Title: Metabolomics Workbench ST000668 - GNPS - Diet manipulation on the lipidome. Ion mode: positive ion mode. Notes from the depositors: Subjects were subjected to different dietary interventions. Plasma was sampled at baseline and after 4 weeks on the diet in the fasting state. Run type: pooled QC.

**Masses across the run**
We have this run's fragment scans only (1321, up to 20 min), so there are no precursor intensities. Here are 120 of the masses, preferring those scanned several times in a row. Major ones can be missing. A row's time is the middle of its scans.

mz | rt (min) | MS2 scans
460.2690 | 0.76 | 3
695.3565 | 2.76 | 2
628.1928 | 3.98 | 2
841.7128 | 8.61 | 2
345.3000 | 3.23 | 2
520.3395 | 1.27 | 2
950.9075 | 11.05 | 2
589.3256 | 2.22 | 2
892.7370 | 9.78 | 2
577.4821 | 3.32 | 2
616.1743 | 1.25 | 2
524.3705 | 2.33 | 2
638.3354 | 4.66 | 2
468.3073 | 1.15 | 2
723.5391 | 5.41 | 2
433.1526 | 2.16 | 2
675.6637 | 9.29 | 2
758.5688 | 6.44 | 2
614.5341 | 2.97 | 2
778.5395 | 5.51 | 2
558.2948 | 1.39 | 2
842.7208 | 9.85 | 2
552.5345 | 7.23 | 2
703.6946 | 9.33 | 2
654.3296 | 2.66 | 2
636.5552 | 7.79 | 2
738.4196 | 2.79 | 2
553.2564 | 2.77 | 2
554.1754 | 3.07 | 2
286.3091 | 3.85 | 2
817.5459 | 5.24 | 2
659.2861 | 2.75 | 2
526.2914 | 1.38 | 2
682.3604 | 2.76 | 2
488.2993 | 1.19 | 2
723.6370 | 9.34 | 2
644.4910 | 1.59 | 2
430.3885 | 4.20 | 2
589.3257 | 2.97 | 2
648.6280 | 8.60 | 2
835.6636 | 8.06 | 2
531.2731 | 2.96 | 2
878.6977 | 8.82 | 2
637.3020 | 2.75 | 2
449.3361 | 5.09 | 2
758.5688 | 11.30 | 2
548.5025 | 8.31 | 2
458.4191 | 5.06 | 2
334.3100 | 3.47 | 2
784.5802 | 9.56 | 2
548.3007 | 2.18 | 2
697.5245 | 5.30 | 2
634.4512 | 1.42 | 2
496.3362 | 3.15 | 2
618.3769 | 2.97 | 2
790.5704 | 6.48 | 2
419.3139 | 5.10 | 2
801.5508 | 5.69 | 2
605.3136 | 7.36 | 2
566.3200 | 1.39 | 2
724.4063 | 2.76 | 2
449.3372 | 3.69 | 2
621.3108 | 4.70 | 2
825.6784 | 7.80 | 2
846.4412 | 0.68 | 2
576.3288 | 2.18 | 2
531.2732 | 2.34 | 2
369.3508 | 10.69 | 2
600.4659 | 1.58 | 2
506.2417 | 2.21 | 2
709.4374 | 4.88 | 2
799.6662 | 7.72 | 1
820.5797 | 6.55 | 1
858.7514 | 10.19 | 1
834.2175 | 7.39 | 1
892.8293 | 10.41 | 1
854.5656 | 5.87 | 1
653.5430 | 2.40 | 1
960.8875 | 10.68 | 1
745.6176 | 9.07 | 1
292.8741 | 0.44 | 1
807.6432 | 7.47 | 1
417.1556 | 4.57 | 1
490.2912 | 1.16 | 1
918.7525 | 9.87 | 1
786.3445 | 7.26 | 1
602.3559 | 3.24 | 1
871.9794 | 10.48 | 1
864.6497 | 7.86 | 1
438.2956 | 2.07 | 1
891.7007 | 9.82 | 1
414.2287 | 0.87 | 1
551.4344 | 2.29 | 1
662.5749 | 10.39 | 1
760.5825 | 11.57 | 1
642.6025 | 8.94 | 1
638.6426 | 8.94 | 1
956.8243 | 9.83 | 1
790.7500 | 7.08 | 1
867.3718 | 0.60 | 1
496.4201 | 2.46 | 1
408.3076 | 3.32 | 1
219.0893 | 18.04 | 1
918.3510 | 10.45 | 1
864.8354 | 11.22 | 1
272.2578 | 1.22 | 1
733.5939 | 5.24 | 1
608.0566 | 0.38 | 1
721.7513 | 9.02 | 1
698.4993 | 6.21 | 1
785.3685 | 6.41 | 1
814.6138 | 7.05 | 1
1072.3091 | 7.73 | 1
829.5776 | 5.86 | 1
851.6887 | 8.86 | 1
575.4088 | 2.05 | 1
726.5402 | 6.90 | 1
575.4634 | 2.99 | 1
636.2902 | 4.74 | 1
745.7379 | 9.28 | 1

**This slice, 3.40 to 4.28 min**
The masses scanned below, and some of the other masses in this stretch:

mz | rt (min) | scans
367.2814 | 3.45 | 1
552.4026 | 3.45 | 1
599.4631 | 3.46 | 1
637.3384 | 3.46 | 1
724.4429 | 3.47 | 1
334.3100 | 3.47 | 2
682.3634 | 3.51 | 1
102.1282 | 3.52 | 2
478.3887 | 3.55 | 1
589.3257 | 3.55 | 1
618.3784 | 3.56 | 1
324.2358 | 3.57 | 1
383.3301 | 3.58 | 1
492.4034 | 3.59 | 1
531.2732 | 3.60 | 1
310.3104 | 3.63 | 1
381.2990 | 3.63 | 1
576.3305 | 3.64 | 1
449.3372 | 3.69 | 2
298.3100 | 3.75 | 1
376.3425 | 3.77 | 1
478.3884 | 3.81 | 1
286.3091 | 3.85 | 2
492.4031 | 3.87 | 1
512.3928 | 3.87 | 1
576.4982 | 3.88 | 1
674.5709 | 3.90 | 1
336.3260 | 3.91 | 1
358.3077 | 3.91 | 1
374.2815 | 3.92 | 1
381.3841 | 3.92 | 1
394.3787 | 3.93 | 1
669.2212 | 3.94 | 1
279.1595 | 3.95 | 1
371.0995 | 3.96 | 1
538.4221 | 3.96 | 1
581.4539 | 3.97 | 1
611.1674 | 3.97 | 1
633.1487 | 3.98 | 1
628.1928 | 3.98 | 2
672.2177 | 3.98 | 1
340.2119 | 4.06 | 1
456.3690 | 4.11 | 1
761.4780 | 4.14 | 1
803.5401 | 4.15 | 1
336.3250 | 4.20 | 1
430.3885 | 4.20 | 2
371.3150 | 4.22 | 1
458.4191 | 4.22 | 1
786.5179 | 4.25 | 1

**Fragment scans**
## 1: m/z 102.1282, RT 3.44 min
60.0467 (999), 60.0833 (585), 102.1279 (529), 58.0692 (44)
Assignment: Ion formula probably C6H16N+. Much of the strong signal is not assigned to this ion.

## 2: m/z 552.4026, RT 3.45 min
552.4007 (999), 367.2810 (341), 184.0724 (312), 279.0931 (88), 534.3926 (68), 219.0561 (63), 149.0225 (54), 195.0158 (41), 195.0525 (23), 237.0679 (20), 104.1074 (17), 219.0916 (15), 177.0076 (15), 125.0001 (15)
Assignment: Level 3: LPC 20:0 | C28H58NO7P | [M+H]+. The spectrum gives chain length, not branching or attachment site.
Peaks: 552.4007 C28H59NO7P+ precursor; 534.3926 C28H57NO6P+ (H2O lost); 184.0724 C5H15NO4P+; 149.0225 C8H5O3+; 125.0001 C2H6O4P+; 104.1074 C5H14NO+

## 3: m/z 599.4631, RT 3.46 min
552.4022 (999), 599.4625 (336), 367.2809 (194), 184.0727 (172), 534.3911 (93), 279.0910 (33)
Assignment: Ion formula probably C36H64NaO5+. This ion alone may not settle the call. Much of the strong signal is not assigned to this ion.

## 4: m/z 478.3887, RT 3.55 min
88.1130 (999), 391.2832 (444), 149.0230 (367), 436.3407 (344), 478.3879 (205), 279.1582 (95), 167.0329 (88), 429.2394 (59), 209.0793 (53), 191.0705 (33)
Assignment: Ion formula probably C29H52NO4+. Confidence 0.83.
Peaks: 478.3879 C29H52NO4+ precursor; 436.3407 C26H46NO4+ (C3H6 lost); 391.2832 C24H39O4+ (C5H13N lost); 279.1582 C16H23O4+; 209.0793 C11H13O4+; 167.0329 C8H7O4+; 149.0230 C8H5O3+; 88.1130 C5H14N+

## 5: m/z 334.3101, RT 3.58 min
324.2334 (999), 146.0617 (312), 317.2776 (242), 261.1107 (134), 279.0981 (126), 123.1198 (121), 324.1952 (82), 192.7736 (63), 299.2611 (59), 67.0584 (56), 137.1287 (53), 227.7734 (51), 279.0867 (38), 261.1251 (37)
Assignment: Composition C22H40NO+; not identified further. This scan alone may not settle the call. Much of the strong signal is not assigned to this ion.

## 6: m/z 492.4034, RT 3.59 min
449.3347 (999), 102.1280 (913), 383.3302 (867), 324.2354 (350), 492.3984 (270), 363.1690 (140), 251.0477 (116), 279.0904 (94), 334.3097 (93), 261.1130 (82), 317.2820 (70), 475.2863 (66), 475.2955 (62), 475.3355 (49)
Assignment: Ion formula probably C30H54NO4+. This scan alone may not settle the call. Confidence 0.77.
Peaks: 492.3984 C30H54NO4+ precursor; 383.3302 C27H43O+; 334.3097 C22H40NO+; 317.2820 C22H37O+; 102.1280 C6H16N+

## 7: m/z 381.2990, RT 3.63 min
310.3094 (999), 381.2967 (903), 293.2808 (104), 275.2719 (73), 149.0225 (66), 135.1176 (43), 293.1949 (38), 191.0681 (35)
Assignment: Ion formula probably C21H42NaO4+. This ion alone may not settle the call.

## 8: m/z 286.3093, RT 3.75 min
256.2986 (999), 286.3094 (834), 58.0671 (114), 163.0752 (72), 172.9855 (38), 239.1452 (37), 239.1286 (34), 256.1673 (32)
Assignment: Ion formula probably C18H40NO+. Confidence 0.73.
Peaks: 286.3094 C18H40NO+ precursor; 256.2986 C17H38N+ (CH2O lost)

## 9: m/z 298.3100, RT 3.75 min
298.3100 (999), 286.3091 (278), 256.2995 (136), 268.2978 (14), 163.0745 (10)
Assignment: Composition C19H40NO+; not identified further. Confidence 0.98. Likely class: Carboxylic acids and derivatives.
Peaks: 298.3100 C19H40NO+ precursor; 268.2978 C18H38N+ (CH2O lost); 256.2995 C17H38N+ (C2H2O lost)

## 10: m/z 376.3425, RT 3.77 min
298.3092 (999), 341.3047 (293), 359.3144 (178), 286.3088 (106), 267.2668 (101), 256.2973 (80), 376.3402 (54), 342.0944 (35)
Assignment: Composition C21H46NO4+; not identified further. Confidence 1.00. Likely class: Glycerolipids.
Peaks: 376.3402 C21H46NO4+ precursor; 359.3144 C21H43O4+ (NH3 lost); 341.3047 C21H41O3+ (H2O + NH3 lost); 298.3092 C19H40NO+ (C2H6O3 lost); 286.3088 C18H40NO+ (C3H6O3 lost); 267.2668 C18H35O+

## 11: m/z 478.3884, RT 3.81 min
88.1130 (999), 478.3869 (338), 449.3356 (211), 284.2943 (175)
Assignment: Ion formula probably C29H52NO4+. Confidence 0.77. Likely class: Steroids and steroid derivatives.
Peaks: 478.3869 C29H52NO4+ precursor; 284.2943 C18H38NO+; 88.1130 C5H14N+

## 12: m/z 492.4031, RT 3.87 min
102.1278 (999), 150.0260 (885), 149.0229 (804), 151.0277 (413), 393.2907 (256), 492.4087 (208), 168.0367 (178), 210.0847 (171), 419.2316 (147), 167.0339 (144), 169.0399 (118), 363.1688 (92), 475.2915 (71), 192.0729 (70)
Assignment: Ion formula probably C30H54NO4+. This scan alone may not settle the call.

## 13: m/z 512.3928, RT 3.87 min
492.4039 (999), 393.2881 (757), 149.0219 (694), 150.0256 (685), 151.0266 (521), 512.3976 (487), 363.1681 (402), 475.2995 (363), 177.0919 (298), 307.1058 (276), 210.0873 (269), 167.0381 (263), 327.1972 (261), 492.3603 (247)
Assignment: Ion formula probably C29H54NO6+. This scan alone may not settle the call.

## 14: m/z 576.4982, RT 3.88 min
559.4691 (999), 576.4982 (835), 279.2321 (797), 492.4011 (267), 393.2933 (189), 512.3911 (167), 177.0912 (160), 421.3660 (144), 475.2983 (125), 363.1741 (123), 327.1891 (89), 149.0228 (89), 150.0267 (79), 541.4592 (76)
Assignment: Ion formula probably C36H66NO4+. Confidence 0.83.
Peaks: 576.4982 C36H66NO4+ precursor; 559.4691 C36H63O4+ (NH3 lost); 541.4592 C36H61O3+ (H2O + NH3 lost); 492.4011 C30H54NO4+ (C6H12 lost); 421.3660 C27H49O3+; 279.2321 C18H31O2+; 177.0912 C11H13O2+; 149.0228 C8H5O3+

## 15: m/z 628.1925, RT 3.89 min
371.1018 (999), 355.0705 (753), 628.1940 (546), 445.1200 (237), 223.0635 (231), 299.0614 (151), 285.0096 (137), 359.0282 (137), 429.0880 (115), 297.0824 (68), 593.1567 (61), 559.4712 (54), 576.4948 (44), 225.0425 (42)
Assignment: Likely siloxane background ion. Confidence 0.95.

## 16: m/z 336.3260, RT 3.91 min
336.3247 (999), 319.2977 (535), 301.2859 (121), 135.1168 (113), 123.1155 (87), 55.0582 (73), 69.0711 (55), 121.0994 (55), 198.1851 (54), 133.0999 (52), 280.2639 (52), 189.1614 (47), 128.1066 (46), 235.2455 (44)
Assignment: Composition C22H42NO+; not identified further. This scan alone may not settle the call. Confidence 0.91.
Peaks: 336.3247 C22H42NO+ precursor; 319.2977 C22H39O+ (NH3 lost); 280.2639 C18H34NO+ (C4H8 lost); 198.1851 C12H24NO+; 135.1168 C10H15+; 133.0999 C10H13+; 128.1066 C7H14NO+

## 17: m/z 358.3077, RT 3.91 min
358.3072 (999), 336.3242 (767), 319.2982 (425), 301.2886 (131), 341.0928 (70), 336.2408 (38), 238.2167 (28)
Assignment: Composition C22H41NNaO+; not identified further. This ion alone may not settle the call.

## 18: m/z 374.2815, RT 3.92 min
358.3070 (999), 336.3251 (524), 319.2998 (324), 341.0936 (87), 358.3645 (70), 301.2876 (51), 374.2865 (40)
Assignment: Ion formula probably C22H41KNO+. This ion alone may not settle the call. Much of the strong signal is not assigned to this ion.

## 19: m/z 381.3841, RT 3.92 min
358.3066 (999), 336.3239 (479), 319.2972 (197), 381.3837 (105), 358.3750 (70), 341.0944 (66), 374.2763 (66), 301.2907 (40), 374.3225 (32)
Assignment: Composition C24H49N2O+; not identified further. This scan alone may not settle the call. Much of the strong signal is not assigned to this ion.

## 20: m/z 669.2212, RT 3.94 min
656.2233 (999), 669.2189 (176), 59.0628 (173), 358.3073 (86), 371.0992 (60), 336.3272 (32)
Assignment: Likely siloxane background ion. This scan alone may not settle the call. Confidence 0.93.

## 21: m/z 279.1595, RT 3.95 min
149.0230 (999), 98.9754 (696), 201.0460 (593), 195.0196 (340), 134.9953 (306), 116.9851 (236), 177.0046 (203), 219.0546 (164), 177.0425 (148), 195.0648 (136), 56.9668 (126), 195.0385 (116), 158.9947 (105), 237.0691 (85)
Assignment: C16H23O4+; most likely C16H22O4 as [M+H]+. No structure assigned. Much of the strong signal is not assigned to this ion.

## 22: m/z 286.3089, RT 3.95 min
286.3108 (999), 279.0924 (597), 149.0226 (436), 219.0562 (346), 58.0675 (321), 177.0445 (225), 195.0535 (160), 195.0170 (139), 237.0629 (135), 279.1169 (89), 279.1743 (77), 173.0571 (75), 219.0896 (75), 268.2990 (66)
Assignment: Mass differences fit H2O to 268.2990.

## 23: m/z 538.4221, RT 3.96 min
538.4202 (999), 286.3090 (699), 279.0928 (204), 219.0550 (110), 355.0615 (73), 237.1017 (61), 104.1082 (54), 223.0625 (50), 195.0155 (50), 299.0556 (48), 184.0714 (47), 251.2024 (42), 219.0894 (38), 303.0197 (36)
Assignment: Ion formula probably C28H61NO6P+. Confidence 0.55.
Peaks: 538.4202 C28H61NO6P+ precursor; 286.3090 C18H40NO+
Structure candidates for C28H60NO6P [M+H]+, most likely first: CCCCCCCCCCCCCCCCCCOCC(COP(=O)([O-])OCC[N+](C)(C)C)OCC (14%); other (86%)

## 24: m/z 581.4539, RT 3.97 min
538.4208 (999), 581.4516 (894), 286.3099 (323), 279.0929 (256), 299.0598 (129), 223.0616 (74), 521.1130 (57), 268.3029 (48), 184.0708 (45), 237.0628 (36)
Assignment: Ion formula probably C36H62NaO4+. This ion alone may not settle the call. Much of the strong signal is not assigned to this ion.

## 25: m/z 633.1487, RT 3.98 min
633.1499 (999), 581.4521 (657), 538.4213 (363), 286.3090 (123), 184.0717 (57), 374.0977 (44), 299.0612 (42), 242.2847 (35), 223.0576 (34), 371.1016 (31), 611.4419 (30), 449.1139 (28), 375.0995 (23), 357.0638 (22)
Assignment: Likely siloxane background ion. This scan alone may not settle the call. Confidence 0.93.

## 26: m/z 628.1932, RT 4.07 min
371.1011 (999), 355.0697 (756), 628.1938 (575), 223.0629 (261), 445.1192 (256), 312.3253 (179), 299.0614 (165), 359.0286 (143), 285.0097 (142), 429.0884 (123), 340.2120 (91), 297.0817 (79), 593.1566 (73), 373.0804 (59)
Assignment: Likely siloxane background ion. Confidence 0.95.

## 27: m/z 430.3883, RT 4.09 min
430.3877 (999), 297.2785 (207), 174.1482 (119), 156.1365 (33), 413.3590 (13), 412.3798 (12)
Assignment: Composition C25H52NO4+; not identified further. Confidence 1.00. Likely class: Fatty Acyls.
Peaks: 430.3877 C25H52NO4+ precursor; 412.3798 C25H50NO3+ (H2O lost); 297.2785 C19H37O2+; 174.1482 C9H20NO2+

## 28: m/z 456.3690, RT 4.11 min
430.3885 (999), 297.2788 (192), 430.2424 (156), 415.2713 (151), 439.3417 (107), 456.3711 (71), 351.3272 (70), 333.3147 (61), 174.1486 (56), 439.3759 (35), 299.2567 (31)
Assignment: Ion formula probably C26H50NO5+. This scan alone may not settle the call. Much of the strong signal is not assigned to this ion.

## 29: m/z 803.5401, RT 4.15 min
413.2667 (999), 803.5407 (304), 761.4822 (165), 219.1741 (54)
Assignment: Ion formula probably C48H76NaO8+. Confidence 0.68. Likely class: Steroids and steroid derivatives.
Peaks: 803.5407 C48H76NaO8+ precursor; 219.1741 C15H23O+

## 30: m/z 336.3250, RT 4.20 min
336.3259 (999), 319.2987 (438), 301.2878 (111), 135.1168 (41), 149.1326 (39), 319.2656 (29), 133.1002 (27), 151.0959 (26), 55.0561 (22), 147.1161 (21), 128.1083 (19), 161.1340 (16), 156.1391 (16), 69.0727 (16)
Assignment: Ion formula probably C22H42NO+. Confidence 0.80.
Peaks: 336.3259 C22H42NO+ precursor; 319.2987 C22H39O+ (NH3 lost); 301.2878 C22H37+ (H2O + NH3 lost); 149.1326 C11H17+; 147.1161 C11H15+; 135.1168 C10H15+; 133.1002 C10H13+

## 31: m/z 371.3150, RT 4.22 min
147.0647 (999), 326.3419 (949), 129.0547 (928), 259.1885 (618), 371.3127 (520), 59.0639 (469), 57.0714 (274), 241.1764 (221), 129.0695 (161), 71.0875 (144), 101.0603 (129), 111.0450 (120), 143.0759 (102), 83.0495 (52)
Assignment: C22H43O4+; most likely C22H42O4 as [M+H]+. No structure assigned. Confidence 0.99. Likely class: Fatty Acyls.
Peaks: 371.3127 C22H43O4+ precursor; 259.1885 C14H27O4+; 147.0647 C6H11O4+; 129.0695 C10H9+; 129.0547 C6H9O3+; 111.0450 C6H7O2+; 101.0603 C5H9O2+; 83.0495 C5H7O+

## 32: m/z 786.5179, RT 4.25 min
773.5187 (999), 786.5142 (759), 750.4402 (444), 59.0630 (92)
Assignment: Ion formula probably C46H68N5O6+. This ion alone may not settle the call. Much of the strong signal is not assigned to this ion.

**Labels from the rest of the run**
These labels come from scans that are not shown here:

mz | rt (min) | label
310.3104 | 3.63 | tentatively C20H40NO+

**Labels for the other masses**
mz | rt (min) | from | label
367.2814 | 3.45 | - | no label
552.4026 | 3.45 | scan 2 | LPC 20:0, C28H58NO7P [M+H]+
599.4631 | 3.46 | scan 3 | tentatively C36H64NaO5+ (the spectrum may be mixed)
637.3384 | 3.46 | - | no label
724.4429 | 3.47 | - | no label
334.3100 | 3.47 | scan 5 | probably C22H40NO+ (the spectrum may be mixed)
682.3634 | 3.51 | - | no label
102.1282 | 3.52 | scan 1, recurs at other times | tentatively C6H16N+ (the spectrum may be mixed) (perhaps background, or a peak's tail)
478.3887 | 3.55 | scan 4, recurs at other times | tentatively C29H52NO4+ (perhaps background, or a peak's tail)
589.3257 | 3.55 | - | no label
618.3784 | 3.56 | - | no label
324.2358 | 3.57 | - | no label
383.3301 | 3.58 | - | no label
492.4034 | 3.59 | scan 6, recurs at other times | tentatively C30H54NO4+ (perhaps background, or a peak's tail)
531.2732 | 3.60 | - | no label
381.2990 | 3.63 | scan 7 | tentatively C21H42NaO4+
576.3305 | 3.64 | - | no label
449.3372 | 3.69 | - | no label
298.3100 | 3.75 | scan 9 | C19H40NO+
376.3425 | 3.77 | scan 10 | C21H46NO4+
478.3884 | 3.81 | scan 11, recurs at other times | tentatively C29H52NO4+ (perhaps background, or a peak's tail)
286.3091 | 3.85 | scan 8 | tentatively C18H40NO+
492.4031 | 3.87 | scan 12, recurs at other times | tentatively C30H54NO4+ (perhaps background, or a peak's tail)
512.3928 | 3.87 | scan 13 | tentatively C29H54NO6+
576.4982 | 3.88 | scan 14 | tentatively C36H66NO4+
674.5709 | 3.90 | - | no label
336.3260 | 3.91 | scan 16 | probably C22H42NO+
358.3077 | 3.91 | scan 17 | probably C22H41NNaO+
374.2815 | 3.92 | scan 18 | tentatively C22H41KNO+ (the spectrum may be mixed)
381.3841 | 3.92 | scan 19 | probably C24H49N2O+ (the spectrum may be mixed)
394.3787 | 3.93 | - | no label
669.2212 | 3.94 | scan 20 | probably a siloxane background ion
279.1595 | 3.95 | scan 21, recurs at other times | probably C16H22O4 [M+H]+ (the spectrum may be mixed) (perhaps background, or a peak's tail)
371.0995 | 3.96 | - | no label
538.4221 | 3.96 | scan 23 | tentatively C28H61NO6P+
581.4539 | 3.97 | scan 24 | tentatively C36H62NaO4+ (the spectrum may be mixed)
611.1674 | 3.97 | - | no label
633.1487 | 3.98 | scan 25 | probably a siloxane background ion
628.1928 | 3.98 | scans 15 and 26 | probably a siloxane background ion
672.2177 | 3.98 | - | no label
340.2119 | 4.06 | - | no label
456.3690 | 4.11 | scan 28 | tentatively C26H50NO5+ (the spectrum may be mixed)
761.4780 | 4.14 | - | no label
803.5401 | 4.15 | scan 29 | tentatively C48H76NaO8+
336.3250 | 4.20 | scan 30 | tentatively C22H42NO+
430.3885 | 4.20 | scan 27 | C25H52NO4+
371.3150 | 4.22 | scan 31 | probably C22H42O4 [M+H]+
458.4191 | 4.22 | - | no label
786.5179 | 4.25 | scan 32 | tentatively C46H68N5O6+ (the spectrum may be mixed)